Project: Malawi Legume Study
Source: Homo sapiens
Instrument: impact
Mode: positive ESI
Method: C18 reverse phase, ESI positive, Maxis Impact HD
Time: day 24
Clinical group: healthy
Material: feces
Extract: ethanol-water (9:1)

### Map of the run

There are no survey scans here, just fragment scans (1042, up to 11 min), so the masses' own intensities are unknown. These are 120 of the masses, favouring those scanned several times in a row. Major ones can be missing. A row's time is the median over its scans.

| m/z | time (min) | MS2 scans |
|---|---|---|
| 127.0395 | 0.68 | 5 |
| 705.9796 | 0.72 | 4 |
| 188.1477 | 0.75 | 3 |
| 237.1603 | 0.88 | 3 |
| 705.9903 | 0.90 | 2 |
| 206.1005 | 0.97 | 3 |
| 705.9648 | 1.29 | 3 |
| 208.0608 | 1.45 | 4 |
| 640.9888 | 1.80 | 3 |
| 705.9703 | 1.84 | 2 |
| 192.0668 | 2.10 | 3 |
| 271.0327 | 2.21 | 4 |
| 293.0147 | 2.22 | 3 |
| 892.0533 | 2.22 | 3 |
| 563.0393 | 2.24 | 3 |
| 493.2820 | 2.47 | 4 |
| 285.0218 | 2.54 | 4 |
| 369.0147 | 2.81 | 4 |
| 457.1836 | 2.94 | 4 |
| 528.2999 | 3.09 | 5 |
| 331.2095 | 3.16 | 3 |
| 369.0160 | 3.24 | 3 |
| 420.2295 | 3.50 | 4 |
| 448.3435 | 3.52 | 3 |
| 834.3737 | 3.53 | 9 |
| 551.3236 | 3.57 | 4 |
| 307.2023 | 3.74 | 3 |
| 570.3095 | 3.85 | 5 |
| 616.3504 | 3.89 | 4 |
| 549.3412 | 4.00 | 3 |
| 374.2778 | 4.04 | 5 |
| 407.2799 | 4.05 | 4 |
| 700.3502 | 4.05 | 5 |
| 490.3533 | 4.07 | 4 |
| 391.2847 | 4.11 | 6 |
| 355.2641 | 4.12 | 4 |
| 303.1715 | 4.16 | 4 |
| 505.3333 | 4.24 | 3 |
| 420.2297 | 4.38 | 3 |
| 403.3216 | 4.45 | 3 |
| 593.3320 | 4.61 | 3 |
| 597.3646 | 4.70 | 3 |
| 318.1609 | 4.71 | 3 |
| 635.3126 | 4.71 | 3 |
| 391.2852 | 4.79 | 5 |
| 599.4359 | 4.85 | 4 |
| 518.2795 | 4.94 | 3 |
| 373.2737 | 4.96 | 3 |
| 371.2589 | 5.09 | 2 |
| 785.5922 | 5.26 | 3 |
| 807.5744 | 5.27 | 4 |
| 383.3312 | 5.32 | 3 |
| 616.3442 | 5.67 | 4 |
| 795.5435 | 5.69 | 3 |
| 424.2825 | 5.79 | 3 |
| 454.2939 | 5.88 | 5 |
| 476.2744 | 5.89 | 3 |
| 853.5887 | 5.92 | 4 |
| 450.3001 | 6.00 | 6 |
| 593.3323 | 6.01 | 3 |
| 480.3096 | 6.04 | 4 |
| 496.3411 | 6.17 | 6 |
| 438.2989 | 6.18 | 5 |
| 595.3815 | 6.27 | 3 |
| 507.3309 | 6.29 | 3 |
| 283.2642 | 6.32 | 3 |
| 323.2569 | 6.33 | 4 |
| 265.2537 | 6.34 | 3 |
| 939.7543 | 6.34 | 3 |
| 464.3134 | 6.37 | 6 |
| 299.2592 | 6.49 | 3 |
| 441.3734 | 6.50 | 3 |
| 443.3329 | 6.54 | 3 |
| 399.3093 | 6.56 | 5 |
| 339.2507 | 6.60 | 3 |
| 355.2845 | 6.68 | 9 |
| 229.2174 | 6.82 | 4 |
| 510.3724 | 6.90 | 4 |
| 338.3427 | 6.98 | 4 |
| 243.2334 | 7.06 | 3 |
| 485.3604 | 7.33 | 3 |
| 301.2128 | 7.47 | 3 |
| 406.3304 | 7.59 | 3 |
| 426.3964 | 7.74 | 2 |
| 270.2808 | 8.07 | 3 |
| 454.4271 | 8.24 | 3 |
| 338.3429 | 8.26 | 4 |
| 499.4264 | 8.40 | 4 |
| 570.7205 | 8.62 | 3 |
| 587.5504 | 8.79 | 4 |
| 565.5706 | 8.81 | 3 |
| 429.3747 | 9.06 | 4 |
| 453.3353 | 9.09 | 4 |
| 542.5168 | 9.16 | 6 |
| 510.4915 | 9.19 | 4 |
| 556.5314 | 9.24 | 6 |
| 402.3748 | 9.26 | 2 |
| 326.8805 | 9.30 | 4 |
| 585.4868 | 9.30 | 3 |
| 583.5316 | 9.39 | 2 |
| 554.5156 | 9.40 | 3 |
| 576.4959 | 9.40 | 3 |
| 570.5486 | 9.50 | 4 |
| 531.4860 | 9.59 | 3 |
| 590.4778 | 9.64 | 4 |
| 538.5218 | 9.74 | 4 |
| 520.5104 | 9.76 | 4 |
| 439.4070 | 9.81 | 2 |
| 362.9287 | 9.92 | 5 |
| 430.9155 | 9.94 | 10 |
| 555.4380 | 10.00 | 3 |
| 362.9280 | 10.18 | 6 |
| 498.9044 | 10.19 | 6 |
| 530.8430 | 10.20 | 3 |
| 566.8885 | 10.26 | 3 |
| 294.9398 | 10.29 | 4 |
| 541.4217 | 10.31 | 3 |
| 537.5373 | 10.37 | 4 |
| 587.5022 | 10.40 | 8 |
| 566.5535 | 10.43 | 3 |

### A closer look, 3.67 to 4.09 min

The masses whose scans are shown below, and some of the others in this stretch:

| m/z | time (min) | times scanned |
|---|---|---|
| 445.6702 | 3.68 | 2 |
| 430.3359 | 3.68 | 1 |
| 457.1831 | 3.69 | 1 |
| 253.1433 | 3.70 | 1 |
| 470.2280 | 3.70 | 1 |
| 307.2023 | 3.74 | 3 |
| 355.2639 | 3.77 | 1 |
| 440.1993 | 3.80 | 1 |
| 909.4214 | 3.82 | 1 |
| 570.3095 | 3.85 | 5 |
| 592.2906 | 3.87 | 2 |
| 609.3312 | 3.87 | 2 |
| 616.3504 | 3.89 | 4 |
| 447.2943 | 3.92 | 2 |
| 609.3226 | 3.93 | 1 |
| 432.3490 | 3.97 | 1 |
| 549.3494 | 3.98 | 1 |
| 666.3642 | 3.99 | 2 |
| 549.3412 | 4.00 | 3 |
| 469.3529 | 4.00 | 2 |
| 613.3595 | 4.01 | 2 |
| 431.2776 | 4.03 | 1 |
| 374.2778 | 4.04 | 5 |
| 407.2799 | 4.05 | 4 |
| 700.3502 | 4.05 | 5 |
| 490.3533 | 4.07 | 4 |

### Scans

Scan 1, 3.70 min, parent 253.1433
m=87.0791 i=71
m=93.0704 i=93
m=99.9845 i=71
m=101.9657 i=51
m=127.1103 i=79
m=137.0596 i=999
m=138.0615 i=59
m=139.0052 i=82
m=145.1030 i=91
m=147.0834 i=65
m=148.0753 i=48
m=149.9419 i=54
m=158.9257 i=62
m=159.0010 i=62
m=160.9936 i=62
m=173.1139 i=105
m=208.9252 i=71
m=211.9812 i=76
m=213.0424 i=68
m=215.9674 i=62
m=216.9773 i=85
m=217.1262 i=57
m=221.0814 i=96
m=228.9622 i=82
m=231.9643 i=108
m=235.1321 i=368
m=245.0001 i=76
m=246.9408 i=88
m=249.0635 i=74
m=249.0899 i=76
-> Ion C14H21O4+, likely [M+H]+ of C14H20O4; structure open.
Peaks:
  93.0704: C7H9+
  137.0596: C8H9O2+
  235.1321: C14H19O3+
Candidates for C14H20O4 [M+H]+, with the chance of each:
  ethyl 2-[(3-hydroxy-4-methoxyphenyl)methyl]butanoate, CCOC(=O)C(CC)Cc1ccc(OC)c(O)c1 (8%)
  COc1cc(CCCCCCC(=O)O)ccc1O (in silico) (6%)
  other (86%)

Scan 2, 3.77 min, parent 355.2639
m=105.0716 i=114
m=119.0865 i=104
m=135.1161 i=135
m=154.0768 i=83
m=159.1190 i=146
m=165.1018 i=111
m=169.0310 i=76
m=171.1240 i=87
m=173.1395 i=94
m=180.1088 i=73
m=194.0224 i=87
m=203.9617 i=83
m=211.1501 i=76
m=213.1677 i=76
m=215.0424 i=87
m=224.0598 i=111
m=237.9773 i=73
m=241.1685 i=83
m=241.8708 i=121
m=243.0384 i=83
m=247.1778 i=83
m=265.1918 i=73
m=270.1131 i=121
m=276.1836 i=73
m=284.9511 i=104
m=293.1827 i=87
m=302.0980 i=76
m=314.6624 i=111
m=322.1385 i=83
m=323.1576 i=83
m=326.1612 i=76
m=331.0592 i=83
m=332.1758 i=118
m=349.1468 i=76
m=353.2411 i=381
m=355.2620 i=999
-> Ion formula probably C24H35O2+. Much of the strong signal is not assigned to this ion.

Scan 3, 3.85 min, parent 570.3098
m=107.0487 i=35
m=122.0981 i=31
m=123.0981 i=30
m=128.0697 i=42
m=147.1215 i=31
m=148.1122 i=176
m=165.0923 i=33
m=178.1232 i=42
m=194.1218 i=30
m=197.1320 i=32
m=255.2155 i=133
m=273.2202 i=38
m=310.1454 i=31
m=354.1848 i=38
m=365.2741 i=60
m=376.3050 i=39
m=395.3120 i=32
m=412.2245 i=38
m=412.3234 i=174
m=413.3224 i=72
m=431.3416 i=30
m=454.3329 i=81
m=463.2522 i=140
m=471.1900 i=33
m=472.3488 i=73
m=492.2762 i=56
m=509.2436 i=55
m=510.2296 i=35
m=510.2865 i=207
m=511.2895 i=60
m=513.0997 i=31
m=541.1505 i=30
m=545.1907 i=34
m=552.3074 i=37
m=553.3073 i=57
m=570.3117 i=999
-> Ion formula probably C29H48NO8S+. A better scan would help confirm this.
Peaks:
  107.0487: C7H7O+
  128.0697: C6H10NO2+
  147.1215: C8H19S+
  148.1122: C10H14N+
  165.0923: C10H13O2+
  178.1232: C11H16NO+
  194.1218: C8H20NO2S+
  197.1320: C15H17+
  255.2155: C16H31S+
  273.2202: C19H29O+
  365.2741: C19H41O4S+
  454.3329: C26H48NO3S+
  463.2522: C26H39O5S+
  492.2762: C27H42NO5S+
  510.2865: C27H44NO6S+
  570.3117: precursor

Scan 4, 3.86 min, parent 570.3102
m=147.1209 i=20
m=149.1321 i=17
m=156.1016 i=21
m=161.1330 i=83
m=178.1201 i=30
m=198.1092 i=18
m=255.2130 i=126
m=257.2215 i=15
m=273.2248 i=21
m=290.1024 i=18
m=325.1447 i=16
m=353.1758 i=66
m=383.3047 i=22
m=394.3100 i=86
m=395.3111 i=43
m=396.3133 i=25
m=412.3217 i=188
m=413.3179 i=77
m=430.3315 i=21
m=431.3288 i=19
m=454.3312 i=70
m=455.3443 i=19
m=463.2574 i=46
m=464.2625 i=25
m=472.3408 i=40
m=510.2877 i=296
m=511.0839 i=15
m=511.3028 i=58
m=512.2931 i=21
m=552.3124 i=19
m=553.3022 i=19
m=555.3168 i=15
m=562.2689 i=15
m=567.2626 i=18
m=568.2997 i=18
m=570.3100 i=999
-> Ion C29H48NO8S+, likely [M+H]+ of C29H47NO8S; structure open. Likely class: Steroids and steroid derivatives.
Peaks:
  147.1209: C8H19S+
  149.1321: C11H17+
  156.1016: C8H14NO2+
  161.1330: C12H17+
  255.2130: C16H31S+
  273.2248: C16H33OS+
  290.1024: C15H16NO5+
  325.1447: C17H25O4S+
  353.1758: C19H29O4S+
  394.3100: C27H40NO+
  430.3315: C27H44NO3+
  464.2625: C25H38NO7+
  472.3408: C29H46NO4+
  510.2877: C27H44NO6S+
  570.3100: precursor

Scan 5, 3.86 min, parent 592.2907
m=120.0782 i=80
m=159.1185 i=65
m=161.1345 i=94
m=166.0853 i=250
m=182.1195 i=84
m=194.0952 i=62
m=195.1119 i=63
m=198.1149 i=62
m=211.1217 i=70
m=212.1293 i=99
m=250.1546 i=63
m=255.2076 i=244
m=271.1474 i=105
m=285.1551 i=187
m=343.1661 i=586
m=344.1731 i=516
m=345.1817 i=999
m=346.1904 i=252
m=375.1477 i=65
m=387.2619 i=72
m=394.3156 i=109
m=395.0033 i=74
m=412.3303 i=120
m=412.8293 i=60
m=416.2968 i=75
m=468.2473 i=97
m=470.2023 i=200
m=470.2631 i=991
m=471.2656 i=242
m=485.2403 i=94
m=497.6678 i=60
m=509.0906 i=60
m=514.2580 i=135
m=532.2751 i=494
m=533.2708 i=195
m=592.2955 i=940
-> Comes out with scan 4, and together they fit one molecule, C29H47NO8S, as [M+H]+ there and [M+Na]+ here. So this ion is probably C29H47NNaO8S+.
Peaks:
  120.0782: C6H11NNa+
  212.1293: C11H18NO3+
  285.1551: C11H25O8+
  514.2580: C27H41NNaO5S+
  532.2751: C29H42NO6S+
  592.2955: precursor

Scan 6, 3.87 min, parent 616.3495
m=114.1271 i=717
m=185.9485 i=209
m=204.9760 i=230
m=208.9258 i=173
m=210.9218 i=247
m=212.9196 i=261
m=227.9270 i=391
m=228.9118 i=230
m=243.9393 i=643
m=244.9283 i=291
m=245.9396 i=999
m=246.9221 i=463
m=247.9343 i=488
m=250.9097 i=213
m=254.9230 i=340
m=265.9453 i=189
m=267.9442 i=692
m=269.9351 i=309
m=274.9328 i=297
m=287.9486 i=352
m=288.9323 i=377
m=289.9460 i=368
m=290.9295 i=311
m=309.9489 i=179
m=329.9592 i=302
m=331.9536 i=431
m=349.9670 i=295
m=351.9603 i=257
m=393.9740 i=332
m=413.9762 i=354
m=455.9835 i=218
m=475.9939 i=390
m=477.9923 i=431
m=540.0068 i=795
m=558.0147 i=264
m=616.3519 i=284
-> Ion formula probably C35H46N5O5+. A better scan would help confirm this. Much of the strong signal is not assigned to this ion.

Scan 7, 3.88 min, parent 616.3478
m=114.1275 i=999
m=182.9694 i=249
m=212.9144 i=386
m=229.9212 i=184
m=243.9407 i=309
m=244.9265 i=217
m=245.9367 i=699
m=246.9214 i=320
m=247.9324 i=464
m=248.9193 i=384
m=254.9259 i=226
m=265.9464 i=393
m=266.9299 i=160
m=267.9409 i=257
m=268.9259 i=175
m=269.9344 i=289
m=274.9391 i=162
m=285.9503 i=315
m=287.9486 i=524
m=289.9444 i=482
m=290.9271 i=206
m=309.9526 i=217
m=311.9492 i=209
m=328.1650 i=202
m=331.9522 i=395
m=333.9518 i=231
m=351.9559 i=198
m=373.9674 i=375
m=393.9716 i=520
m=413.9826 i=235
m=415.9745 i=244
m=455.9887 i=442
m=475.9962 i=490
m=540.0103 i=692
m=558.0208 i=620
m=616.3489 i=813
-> Ion formula probably C35H46N5O5+. A better scan would help confirm this. Much of the strong signal is not assigned to this ion.

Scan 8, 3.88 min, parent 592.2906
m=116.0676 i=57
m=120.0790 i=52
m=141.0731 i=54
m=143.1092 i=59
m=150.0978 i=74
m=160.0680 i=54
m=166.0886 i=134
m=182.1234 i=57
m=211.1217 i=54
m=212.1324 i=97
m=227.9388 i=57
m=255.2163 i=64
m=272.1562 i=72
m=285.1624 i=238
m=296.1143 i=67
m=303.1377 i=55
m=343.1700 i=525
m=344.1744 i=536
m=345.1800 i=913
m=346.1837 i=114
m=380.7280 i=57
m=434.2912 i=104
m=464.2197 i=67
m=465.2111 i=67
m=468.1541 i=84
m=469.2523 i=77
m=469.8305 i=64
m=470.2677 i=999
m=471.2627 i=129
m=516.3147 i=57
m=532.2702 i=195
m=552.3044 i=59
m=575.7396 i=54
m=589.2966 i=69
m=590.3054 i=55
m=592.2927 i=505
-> Comes out with scan 4, and together they fit one molecule, C29H47NO8S, as [M+H]+ there and [M+Na]+ here. So this ion is probably C29H47NNaO8S+.
Peaks:
  120.0790: C6H11NNa+
  141.0731: C8H13S+
  166.0886: C6H16NO2S+
  255.2163: C16H31S+
  343.1700: C19H28NaO2S+
  344.1744: C13H30NO7S+
  532.2702: C27H43NNaO6S+
  592.2927: precursor

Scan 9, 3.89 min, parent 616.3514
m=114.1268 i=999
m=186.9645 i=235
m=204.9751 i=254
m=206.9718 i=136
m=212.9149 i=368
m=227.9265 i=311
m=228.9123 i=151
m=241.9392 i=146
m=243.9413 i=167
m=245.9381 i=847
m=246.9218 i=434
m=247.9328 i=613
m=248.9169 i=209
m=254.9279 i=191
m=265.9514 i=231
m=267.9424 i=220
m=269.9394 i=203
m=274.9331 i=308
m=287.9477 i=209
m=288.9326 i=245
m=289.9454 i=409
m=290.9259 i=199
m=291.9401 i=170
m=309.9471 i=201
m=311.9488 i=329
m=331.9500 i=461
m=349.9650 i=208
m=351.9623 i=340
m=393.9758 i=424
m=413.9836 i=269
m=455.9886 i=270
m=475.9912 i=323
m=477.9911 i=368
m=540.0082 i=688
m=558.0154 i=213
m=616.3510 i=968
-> Ion formula probably C35H46N5O5+. A better scan would help confirm this. Much of the strong signal is not assigned to this ion.

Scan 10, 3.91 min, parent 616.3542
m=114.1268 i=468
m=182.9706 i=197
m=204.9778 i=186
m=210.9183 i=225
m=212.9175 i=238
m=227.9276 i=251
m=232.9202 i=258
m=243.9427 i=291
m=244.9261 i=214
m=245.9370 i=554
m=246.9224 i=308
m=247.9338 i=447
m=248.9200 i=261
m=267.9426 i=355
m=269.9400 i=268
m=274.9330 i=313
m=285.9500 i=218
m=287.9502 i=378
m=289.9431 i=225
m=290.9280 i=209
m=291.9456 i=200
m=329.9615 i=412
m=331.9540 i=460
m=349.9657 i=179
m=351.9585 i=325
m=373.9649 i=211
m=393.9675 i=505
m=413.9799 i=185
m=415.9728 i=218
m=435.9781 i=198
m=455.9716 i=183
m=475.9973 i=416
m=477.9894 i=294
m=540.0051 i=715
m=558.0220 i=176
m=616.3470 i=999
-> Ion formula probably C35H46N5O5+. A better scan would help confirm this. Much of the strong signal is not assigned to this ion.

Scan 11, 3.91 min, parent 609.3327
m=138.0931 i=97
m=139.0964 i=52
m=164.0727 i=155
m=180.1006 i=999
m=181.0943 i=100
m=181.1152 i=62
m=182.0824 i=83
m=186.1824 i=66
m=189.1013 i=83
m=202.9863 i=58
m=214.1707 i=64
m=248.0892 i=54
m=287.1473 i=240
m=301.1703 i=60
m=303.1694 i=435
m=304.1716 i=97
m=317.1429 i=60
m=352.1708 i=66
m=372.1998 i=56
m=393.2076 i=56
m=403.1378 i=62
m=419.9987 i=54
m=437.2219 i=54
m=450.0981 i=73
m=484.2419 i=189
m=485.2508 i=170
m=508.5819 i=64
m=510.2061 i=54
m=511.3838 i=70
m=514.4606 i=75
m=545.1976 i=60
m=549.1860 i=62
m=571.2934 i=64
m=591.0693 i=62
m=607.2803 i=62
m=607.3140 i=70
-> Ion formula probably C33H45N4O7+. A better scan would help confirm this.
Peaks:
  182.0824: C9H12NO3+
  189.1013: C11H13N2O+
  303.1694: C17H23N2O3+
  372.1998: C18H30NO7+
  393.2076: C25H29O4+
  437.2219: C24H29N4O4+
  484.2419: C26H34N3O6+
  485.2508: C28H37O7+

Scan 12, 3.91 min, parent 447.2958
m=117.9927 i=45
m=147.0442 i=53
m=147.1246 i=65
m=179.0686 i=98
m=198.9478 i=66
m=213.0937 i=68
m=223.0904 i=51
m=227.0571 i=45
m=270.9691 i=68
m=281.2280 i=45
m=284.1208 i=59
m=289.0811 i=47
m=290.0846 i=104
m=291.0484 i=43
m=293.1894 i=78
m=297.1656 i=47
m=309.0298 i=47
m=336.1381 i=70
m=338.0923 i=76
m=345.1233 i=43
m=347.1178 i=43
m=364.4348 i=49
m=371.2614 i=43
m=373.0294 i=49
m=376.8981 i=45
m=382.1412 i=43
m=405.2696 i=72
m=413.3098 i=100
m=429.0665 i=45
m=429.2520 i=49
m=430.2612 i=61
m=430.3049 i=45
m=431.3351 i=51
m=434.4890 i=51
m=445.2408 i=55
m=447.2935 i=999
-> Ion formula probably C21H44NaO8+. Another ion of the same compound would help confirm this.

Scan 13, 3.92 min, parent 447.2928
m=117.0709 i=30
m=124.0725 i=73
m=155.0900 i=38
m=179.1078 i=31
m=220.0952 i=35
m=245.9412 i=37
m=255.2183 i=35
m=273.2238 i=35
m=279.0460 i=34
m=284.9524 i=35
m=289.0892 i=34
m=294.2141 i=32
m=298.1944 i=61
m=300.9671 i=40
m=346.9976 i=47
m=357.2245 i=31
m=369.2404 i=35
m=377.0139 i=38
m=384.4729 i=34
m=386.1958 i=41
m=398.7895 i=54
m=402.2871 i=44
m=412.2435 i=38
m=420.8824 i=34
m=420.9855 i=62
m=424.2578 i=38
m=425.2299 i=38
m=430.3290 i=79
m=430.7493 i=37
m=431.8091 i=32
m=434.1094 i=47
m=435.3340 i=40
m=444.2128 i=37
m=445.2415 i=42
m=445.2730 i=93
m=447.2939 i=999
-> Ion formula probably C21H44NaO8+. Another ion of the same compound would help confirm this.

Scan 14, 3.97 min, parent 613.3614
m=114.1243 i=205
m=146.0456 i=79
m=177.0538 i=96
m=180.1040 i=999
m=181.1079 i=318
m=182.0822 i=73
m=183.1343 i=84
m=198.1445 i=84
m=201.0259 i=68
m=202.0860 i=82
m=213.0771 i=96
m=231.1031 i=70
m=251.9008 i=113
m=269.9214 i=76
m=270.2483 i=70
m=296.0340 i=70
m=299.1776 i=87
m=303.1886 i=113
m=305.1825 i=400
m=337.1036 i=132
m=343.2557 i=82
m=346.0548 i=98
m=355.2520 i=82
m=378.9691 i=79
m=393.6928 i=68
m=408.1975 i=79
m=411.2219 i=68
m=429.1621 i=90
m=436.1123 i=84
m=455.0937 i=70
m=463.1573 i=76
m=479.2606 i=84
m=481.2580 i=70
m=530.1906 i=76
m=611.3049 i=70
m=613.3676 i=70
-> Ion formula probably C33H49N4O7+. A better scan would help confirm this. Much of the strong signal is not assigned to this ion.

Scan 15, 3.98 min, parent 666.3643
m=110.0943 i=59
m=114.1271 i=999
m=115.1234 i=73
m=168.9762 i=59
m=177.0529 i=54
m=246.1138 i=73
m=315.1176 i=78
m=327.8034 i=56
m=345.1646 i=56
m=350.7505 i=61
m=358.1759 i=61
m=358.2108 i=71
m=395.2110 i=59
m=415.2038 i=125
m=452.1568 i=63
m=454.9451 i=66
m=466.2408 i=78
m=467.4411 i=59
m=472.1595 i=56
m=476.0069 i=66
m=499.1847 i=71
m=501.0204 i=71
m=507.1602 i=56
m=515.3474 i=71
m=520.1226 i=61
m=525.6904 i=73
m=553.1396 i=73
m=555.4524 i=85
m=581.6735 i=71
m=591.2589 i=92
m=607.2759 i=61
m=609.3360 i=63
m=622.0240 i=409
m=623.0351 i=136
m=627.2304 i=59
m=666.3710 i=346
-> Ion formula probably C39H48N5O5+.
Peaks:
  114.1271: C7H16N+
  115.1234: C6H15N2+
  246.1138: C14H16NO3+
  315.1176: C25H15+
  345.1646: C27H21+
  358.1759: C19H24N3O4+
  466.2408: C31H32NO3+
  472.1595: C25H22N5O5+
  609.3360: C38H45N2O5+
  666.3710: precursor
Candidates for C39H47N5O5 [M+H]+, with the chance of each:
  Jubanine C, CCC(C)C(C(=O)N1CCCC1C(=O)NC1C(=O)NC(Cc2ccccc2)C(=O)NC=Cc2ccc(cc2)OC1c1ccccc1)N(C)C (32%)
  other (68%)

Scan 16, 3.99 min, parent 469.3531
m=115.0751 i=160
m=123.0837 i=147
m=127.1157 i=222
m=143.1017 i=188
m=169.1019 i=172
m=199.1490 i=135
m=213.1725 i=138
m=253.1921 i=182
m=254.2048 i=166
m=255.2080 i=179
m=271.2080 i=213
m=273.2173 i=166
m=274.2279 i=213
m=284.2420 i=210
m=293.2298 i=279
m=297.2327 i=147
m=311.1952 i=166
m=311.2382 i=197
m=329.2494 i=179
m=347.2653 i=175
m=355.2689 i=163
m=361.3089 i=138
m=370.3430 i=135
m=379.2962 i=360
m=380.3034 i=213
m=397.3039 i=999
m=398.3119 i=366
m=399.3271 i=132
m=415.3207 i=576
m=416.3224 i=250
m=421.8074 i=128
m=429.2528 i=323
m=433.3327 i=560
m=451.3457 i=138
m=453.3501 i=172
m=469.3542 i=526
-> Ion formula probably C27H49O6+. Much of the strong signal is not assigned to this ion.

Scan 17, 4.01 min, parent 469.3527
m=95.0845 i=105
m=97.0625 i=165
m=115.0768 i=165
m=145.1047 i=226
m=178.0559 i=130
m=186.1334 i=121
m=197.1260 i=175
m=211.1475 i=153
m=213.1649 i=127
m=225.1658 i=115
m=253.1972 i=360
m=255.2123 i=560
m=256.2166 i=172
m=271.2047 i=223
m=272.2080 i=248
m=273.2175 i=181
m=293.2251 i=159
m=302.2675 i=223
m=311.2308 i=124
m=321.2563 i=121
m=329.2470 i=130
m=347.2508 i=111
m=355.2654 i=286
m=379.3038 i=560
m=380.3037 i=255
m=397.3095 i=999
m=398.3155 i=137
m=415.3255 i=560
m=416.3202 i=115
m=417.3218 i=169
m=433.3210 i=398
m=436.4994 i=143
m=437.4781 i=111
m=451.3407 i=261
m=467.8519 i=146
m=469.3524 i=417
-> The ion is C27H49O6+.

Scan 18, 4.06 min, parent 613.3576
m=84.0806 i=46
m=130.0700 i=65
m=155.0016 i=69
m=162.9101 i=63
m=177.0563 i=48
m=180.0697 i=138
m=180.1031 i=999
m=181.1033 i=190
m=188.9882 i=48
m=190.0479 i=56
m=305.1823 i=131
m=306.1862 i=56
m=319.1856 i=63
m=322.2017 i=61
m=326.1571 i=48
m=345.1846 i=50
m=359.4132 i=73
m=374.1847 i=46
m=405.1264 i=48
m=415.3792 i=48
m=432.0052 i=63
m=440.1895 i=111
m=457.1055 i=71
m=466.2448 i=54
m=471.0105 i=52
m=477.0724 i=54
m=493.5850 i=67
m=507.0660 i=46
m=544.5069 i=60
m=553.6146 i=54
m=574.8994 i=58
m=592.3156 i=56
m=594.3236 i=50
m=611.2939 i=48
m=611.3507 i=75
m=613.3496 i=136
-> Ion formula probably C33H49N4O7+. A better scan would help confirm this.
Peaks:
  84.0806: C5H10N+
  180.1031: C10H14NO2+
  305.1823: C12H25N4O5+
  319.1856: C14H27N2O6+
  322.2017: C18H28NO4+
  345.1846: C24H25O2+

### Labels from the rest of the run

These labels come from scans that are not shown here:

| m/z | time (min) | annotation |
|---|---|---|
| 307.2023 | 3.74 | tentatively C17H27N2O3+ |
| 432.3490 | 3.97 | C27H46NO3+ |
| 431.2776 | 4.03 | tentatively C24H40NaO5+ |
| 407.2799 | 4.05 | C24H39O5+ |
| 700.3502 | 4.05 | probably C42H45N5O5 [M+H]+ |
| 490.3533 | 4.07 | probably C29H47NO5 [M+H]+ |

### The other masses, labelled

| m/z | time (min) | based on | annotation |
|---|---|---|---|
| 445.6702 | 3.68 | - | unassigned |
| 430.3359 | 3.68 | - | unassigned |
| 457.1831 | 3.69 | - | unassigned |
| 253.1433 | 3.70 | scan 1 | probably C14H20O4 [M+H]+ |
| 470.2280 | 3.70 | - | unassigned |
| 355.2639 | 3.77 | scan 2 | tentatively C24H35O2+ (the spectrum may be mixed) |
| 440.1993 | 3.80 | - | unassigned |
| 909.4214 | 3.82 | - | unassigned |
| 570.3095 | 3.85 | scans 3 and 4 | probably C29H47NO8S [M+H]+ |
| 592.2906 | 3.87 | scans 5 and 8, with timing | probably [M+Na]+ of the molecule that gives 570.3095 (C29H47NO8S) |
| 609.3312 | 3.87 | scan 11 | tentatively C33H45N4O7+ |
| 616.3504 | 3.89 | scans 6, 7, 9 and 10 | tentatively C35H46N5O5+ (the spectrum may be mixed) |
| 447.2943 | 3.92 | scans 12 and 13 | tentatively C21H44NaO8+ |
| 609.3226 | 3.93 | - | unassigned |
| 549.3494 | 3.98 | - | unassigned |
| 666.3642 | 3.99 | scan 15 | tentatively C39H48N5O5+ |
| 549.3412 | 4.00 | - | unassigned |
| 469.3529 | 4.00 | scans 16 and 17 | tentatively C27H49O6+ (the spectrum may be mixed) |
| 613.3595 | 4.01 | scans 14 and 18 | tentatively C33H49N4O7+ (the spectrum may be mixed) |
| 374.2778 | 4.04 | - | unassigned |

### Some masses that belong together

- At 3.85 min, 2 masses probably come from one molecule, C29H47NO8S: 570.3095 [M+H]+ and 592.2906 [M+Na]+.